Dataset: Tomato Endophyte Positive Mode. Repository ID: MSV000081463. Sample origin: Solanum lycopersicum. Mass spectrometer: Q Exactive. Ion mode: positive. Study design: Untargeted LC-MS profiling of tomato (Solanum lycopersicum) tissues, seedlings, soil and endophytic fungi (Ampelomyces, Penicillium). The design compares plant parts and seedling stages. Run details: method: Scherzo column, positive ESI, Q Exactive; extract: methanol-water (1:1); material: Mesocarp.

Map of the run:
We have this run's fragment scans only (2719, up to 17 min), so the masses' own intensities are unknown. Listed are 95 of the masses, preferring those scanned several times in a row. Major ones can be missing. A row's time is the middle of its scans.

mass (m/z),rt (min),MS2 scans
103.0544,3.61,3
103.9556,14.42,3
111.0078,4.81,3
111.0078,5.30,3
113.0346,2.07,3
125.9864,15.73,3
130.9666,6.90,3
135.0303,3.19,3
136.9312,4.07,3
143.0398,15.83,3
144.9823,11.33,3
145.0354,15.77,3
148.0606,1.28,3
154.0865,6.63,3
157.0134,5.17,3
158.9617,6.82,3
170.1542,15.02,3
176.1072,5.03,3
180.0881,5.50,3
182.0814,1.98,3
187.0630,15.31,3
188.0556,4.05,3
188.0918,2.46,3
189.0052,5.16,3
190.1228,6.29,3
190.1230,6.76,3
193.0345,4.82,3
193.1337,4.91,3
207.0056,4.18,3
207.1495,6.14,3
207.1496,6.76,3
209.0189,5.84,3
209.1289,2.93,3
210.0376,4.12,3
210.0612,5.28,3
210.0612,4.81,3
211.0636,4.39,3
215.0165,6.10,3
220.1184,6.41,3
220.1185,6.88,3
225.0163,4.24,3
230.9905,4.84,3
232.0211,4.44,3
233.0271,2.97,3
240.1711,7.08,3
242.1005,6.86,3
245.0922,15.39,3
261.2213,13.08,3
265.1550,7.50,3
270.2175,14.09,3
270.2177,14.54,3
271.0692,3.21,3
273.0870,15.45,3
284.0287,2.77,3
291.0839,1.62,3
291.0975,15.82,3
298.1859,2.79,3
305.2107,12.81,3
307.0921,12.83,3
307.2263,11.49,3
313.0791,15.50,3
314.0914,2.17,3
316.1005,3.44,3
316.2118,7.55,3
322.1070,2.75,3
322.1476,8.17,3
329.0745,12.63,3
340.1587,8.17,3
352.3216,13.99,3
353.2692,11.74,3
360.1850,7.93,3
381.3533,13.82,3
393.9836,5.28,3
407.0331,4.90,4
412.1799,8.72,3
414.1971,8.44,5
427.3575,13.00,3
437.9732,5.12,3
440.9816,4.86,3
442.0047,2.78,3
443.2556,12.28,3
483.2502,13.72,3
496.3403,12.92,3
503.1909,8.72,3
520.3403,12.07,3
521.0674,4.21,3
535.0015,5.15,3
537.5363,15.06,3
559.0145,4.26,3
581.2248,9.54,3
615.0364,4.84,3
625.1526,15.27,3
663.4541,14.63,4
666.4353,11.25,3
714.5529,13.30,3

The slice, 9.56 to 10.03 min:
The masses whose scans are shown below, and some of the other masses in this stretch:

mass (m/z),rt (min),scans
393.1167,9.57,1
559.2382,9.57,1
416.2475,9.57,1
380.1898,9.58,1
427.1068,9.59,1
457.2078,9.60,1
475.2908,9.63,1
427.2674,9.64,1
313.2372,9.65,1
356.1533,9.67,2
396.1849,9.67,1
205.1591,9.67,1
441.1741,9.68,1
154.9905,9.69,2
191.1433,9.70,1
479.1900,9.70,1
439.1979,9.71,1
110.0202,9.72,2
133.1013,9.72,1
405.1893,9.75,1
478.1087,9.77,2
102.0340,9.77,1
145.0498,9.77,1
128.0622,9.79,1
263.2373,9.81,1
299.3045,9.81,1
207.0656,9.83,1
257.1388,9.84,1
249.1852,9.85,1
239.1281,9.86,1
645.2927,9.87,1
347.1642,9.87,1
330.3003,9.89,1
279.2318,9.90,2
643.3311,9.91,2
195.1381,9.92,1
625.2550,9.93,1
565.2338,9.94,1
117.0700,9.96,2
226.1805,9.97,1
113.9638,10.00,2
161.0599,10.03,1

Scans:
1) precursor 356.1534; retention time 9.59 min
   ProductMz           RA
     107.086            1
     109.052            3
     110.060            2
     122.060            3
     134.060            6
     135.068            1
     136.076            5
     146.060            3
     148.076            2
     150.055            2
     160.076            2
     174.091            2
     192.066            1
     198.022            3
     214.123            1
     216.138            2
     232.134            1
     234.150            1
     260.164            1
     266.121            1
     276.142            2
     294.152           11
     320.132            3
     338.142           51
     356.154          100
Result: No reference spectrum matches. Formula candidates: C17H26NO5S+ 0.88. The first would be C17H25NO5S as [M+H]+. If C17H26NO5S+: assigned product ions: 338.142 C17H24NO4S+, 320.132 C17H22NO3S+, 294.152 C16H24NO2S+, 198.022 C8H8NO3S+, 150.055 C8H8NO2+, 148.076 C9H10NO+, 146.060 C9H8NO+, 136.076 C8H10NO+, 134.060 C8H8NO+, 122.060 C7H8NO+. Mass differences fit H2O to 338.142.

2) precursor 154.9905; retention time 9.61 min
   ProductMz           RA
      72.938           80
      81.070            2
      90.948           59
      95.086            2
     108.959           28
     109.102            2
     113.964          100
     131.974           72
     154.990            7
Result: Reads as inorganic or metal-containing ion.

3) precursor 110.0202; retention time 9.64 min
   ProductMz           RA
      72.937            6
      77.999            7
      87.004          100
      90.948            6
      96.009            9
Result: Reads as inorganic or metal-containing ion.

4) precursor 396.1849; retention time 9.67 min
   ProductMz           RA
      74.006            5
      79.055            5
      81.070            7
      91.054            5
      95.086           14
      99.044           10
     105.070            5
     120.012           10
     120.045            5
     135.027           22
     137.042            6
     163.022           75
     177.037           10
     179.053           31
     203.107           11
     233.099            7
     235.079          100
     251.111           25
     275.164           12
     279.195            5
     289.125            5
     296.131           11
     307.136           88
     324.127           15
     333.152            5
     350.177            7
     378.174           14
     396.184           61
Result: Ion formula probably C20H30NO5S+.
Possible structures for C20H29NO5S [M+H]+ (probability): latrunculin B, CC1=CC(=O)OC2CC(CCC(C)C=CCC1)OC(O)(C1CSC(=O)N1)C2: 20%; not listed: 80%
Annotated peaks: 74.006 C2H4NS+; 79.055 C6H7+; 81.070 C6H9+; 91.054 C7H7+; 95.086 C7H11+; 99.044 C5H7O2+; 105.070 C8H9+; 120.012 C3H6NO2S+; 120.045 C7H6NO+; 135.027 C8H7S+; 137.042 C8H9S+; 163.022 C9H7OS+; 177.037 C10H9OS+; 179.053 C10H11OS+; 203.107 C13H15O2+; 233.099 C14H17OS+; 235.079 C13H15O2S+; 251.111 C14H19O2S+; 275.164 C17H23O3+; 279.195 C17H27O3+; 289.125 C17H21O2S+; 296.131 C15H22NO3S+; 307.136 C17H23O3S+; 324.127 C16H22NO4S+; 333.152 C19H25O3S+; 378.174 C20H28NO4S+; 396.184 C20H30NO5S+ (precursor)

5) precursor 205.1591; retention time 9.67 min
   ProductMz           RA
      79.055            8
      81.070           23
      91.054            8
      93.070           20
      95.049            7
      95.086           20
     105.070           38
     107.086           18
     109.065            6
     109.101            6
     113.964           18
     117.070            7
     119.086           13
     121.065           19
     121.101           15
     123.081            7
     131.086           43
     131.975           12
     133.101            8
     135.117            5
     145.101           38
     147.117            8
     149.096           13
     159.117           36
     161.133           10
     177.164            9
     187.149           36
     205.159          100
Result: Ion formula C14H21O+; adduct and structure open.
Annotated peaks: 79.055 C6H7+; 81.070 C6H9+; 91.054 C7H7+; 93.070 C7H9+; 95.049 C6H7O+; 95.086 C7H11+; 105.070 C8H9+; 107.086 C8H11+; 109.065 C7H9O+; 109.101 C8H13+; 117.070 C9H9+; 119.086 C9H11+; 121.065 C8H9O+; 121.101 C9H13+; 123.081 C8H11O+; 131.086 C10H11+; 133.101 C10H13+; 135.117 C10H15+; 145.101 C11H13+; 147.117 C11H15+; 149.096 C10H13O+; 159.117 C12H15+; 161.133 C12H17+; 177.164 C13H21+; 187.149 C14H19+; 205.159 C14H21O+ (precursor)

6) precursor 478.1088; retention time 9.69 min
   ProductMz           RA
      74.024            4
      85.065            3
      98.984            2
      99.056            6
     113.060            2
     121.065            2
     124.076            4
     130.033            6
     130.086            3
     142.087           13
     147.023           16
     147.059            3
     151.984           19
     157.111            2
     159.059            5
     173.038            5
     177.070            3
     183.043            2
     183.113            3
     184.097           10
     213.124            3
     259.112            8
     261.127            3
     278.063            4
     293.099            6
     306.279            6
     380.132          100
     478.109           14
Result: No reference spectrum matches. No confident formula. Mass differences fit H3PO4 to 380.132. By mass alone: 142.087 C7H12NO2+, 99.056 C4H7N2O+.

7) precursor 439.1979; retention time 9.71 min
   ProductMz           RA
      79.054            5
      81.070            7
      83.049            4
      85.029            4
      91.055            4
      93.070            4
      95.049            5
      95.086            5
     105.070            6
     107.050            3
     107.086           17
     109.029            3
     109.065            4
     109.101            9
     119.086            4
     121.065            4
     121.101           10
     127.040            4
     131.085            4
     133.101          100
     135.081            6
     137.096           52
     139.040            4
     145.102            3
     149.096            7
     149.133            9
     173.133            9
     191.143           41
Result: Ion formula C22H31O9+; adduct and structure open.
Annotated peaks: 79.054 C6H7+; 81.070 C6H9+; 91.055 C7H7+; 93.070 C7H9+; 95.049 C6H7O+; 95.086 C7H11+; 105.070 C8H9+; 107.086 C8H11+; 109.101 C8H13+; 119.086 C9H11+; 121.101 C9H13+; 127.040 C6H7O3+; 133.101 C10H13+; 135.081 C9H11O+; 137.096 C9H13O+; 149.096 C10H13O+; 149.133 C11H17+; 173.133 C13H17+; 191.143 C13H19O+

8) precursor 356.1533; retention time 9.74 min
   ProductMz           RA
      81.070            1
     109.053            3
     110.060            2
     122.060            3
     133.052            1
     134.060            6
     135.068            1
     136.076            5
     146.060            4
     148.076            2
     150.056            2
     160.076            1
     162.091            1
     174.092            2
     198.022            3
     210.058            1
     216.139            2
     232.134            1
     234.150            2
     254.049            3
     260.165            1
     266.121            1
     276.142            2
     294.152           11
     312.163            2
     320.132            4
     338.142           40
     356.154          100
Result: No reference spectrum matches. Formula candidates: C17H26NO5S+ 0.88. The first would be C17H25NO5S as [M+H]+. If C17H26NO5S+: assigned ions: 338.142 C17H24NO4S+, 320.132 C17H22NO3S+, 312.163 C16H26NO3S+, 294.152 C16H24NO2S+, 276.142 C16H22NOS+, 254.049 C11H12NO4S+, 234.150 C14H20NO2+, 216.139 C14H18NO+, 198.022 C8H8NO3S+, 174.092 C11H12NO+, 150.056 C8H8NO2+, 148.076 C9H10NO+, 146.060 C9H8NO+, 136.076 C8H10NO+, 134.060 C8H8NO+, 122.060 C7H8NO+. Mass differences fit H2O to 338.142.

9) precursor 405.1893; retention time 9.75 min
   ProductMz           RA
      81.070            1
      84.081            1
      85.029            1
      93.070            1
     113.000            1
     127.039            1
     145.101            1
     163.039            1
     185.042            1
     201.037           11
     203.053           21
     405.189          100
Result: Ion C20H30NaO7+, likely [M+Na]+ of C20H30O7; structure open.
Possible structures for C20H30O7 [M+Na]+ (probability): C=C(C)C1C=C2C(=CC(OC3OC(CO)C(O)C(O)C3O)C(O)C2C)CC1: 21%; not listed: 79%
Annotated peaks: 81.070 C6H9+; 163.039 C9H7O3+; 201.037 C6H10NaO6+; 203.053 C6H12NaO6+; 405.189 C20H30NaO7+ (precursor)

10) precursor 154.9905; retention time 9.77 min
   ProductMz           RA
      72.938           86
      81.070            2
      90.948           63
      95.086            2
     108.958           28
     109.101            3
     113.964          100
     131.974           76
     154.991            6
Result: Reads as inorganic or metal-containing ion.

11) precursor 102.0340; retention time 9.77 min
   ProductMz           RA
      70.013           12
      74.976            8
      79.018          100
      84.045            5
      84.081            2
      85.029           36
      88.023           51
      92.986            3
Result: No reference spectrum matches. No confident formula.

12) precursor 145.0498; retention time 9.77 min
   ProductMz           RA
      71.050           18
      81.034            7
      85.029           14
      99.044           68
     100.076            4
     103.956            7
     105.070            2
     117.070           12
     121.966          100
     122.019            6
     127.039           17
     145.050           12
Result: Ion formula C6H9O4+; adduct and structure open.
Annotated peaks: 71.050 C4H7O+; 81.034 C5H5O+; 85.029 C4H5O2+; 99.044 C5H7O2+; 127.039 C6H7O3+; 145.050 C6H9O4+ (precursor)

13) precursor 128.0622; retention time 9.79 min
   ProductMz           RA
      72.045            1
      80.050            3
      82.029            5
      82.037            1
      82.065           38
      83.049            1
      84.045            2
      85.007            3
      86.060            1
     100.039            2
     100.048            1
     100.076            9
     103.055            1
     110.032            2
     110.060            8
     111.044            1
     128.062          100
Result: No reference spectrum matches. No confident formula.

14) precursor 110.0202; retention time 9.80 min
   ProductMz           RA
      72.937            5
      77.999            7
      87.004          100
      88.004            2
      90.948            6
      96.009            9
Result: Reads as inorganic or metal-containing ion. This scan alone may not settle the call.

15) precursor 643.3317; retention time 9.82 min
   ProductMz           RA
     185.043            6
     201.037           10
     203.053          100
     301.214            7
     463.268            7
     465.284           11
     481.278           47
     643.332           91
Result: Ion C30H52NaO13+, likely [M+Na]+ of C30H52O13; structure open.
Possible structures for C30H52O13 [M+Na]+ (probability): CCCCCC=CCC=CCCCCCCCC(=O)OC1(OC2(CO)OC(CO)C(O)C2O)OC(CO)C(O)C(O)C1O: 17%; not listed: 83%
Annotated peaks: 185.043 C6H10NaO5+; 201.037 C6H10NaO6+; 203.053 C6H12NaO6+; 301.214 C18H30NaO2+; 463.268 C24H40NaO7+; 481.278 C24H42NaO8+; 643.332 C30H52NaO13+ (precursor)

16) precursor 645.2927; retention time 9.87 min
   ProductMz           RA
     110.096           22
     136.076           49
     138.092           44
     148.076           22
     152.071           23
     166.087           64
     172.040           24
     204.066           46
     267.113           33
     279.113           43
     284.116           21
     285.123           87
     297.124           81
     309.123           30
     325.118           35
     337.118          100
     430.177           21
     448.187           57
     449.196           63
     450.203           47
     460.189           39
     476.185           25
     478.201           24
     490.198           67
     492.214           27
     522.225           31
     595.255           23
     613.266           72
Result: Ion C35H41N4O8+, likely [M+H]+ of C35H40N4O8; structure open.
Annotated peaks: 110.096 C7H12N+; 136.076 C8H10NO+; 138.092 C8H12NO+; 148.076 C9H10NO+; 152.071 C8H10NO2+; 166.087 C9H12NO2+; 172.040 C10H6NO2+; 204.066 C11H10NO3+; 267.113 C16H15N2O2+; 279.113 C17H15N2O2+; 284.116 C16H16N2O3+•; 285.123 C16H17N2O3+; 297.124 C17H17N2O3+; 309.123 C18H17N2O3+; 325.118 C18H17N2O4+; 337.118 C19H17N2O4+; 430.177 C25H24N3O4+; 448.187 C25H26N3O5+; 450.203 C25H28N3O5+; 460.189 C26H26N3O5+; 476.185 C26H26N3O6+; 478.201 C31H28NO4+; 490.198 C27H28N3O6+; 492.214 C27H30N3O6+; 522.225 C28H32N3O7+; 595.255 C34H35N4O6+; 613.266 C34H37N4O7+

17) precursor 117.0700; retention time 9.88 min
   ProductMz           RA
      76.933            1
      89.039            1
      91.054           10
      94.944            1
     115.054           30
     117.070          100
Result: Ion formula C9H9+; adduct and structure open.

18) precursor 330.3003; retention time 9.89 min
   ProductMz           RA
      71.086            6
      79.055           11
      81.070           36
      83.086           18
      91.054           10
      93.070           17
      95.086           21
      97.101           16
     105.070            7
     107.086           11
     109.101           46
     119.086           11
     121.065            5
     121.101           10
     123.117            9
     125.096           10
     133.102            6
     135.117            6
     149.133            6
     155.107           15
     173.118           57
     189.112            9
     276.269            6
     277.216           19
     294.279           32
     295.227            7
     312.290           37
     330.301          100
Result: Ion formula probably C19H40NO3+.
Annotated peaks: 71.086 C5H11+; 79.055 C6H7+; 81.070 C6H9+; 83.086 C6H11+; 91.054 C7H7+; 93.070 C7H9+; 95.086 C7H11+; 97.101 C7H13+; 105.070 C8H9+; 107.086 C8H11+; 109.101 C8H13+; 119.086 C9H11+; 121.065 C8H9O+; 121.101 C9H13+; 123.117 C9H15+; 125.096 C8H13O+; 133.102 C10H13+; 135.117 C10H15+; 149.133 C11H17+; 155.107 C9H15O2+; 173.118 C9H17O3+; 276.269 C19H34N+; 294.279 C19H36NO+; 312.290 C19H38NO2+; 330.301 C19H40NO3+ (precursor)

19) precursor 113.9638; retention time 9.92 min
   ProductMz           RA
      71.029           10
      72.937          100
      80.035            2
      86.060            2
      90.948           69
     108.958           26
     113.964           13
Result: Reads as iron adduct ion (FeC2H4NO+).

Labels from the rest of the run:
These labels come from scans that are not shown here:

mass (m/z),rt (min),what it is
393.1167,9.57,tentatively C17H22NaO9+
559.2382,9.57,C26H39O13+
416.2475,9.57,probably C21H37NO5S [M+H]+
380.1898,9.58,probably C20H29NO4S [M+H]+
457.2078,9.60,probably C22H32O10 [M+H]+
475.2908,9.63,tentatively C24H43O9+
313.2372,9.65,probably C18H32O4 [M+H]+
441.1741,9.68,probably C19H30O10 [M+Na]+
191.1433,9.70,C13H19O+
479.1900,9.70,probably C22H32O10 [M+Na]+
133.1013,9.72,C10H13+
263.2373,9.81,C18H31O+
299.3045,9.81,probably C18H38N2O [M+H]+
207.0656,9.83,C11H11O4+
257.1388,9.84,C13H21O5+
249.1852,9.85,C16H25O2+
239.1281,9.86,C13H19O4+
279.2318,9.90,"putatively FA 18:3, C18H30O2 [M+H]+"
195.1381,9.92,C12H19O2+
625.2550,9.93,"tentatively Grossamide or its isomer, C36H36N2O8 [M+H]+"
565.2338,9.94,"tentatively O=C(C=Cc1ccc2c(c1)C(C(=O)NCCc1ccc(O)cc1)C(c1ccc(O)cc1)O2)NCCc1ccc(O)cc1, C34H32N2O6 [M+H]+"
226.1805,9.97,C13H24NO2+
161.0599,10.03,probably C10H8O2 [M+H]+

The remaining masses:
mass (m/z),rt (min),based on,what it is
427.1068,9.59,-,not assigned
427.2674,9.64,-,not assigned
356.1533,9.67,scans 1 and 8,not assigned
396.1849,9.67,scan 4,tentatively C20H30NO5S+
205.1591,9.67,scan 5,C14H21O+
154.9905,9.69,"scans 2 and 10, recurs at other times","probably an inorganic or metal-containing ion (perhaps background, or a peak's tail)"
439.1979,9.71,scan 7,C22H31O9+
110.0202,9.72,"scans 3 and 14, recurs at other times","probably an inorganic or metal-containing ion (perhaps background, or a peak's tail)"
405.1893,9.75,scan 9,probably C20H30O7 [M+Na]+
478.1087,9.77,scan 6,not assigned
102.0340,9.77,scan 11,not assigned
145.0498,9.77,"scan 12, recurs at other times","C6H9O4+ (perhaps background, or a peak's tail)"
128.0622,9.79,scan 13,not assigned
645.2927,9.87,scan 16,probably C35H40N4O8 [M+H]+
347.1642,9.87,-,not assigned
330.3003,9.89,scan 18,tentatively C19H40NO3+
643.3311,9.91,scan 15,probably C30H52O13 [M+Na]+
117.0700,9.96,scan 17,probably C9H9+
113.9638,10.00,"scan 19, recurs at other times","probably an iron adduct ion (perhaps background, or a peak's tail)"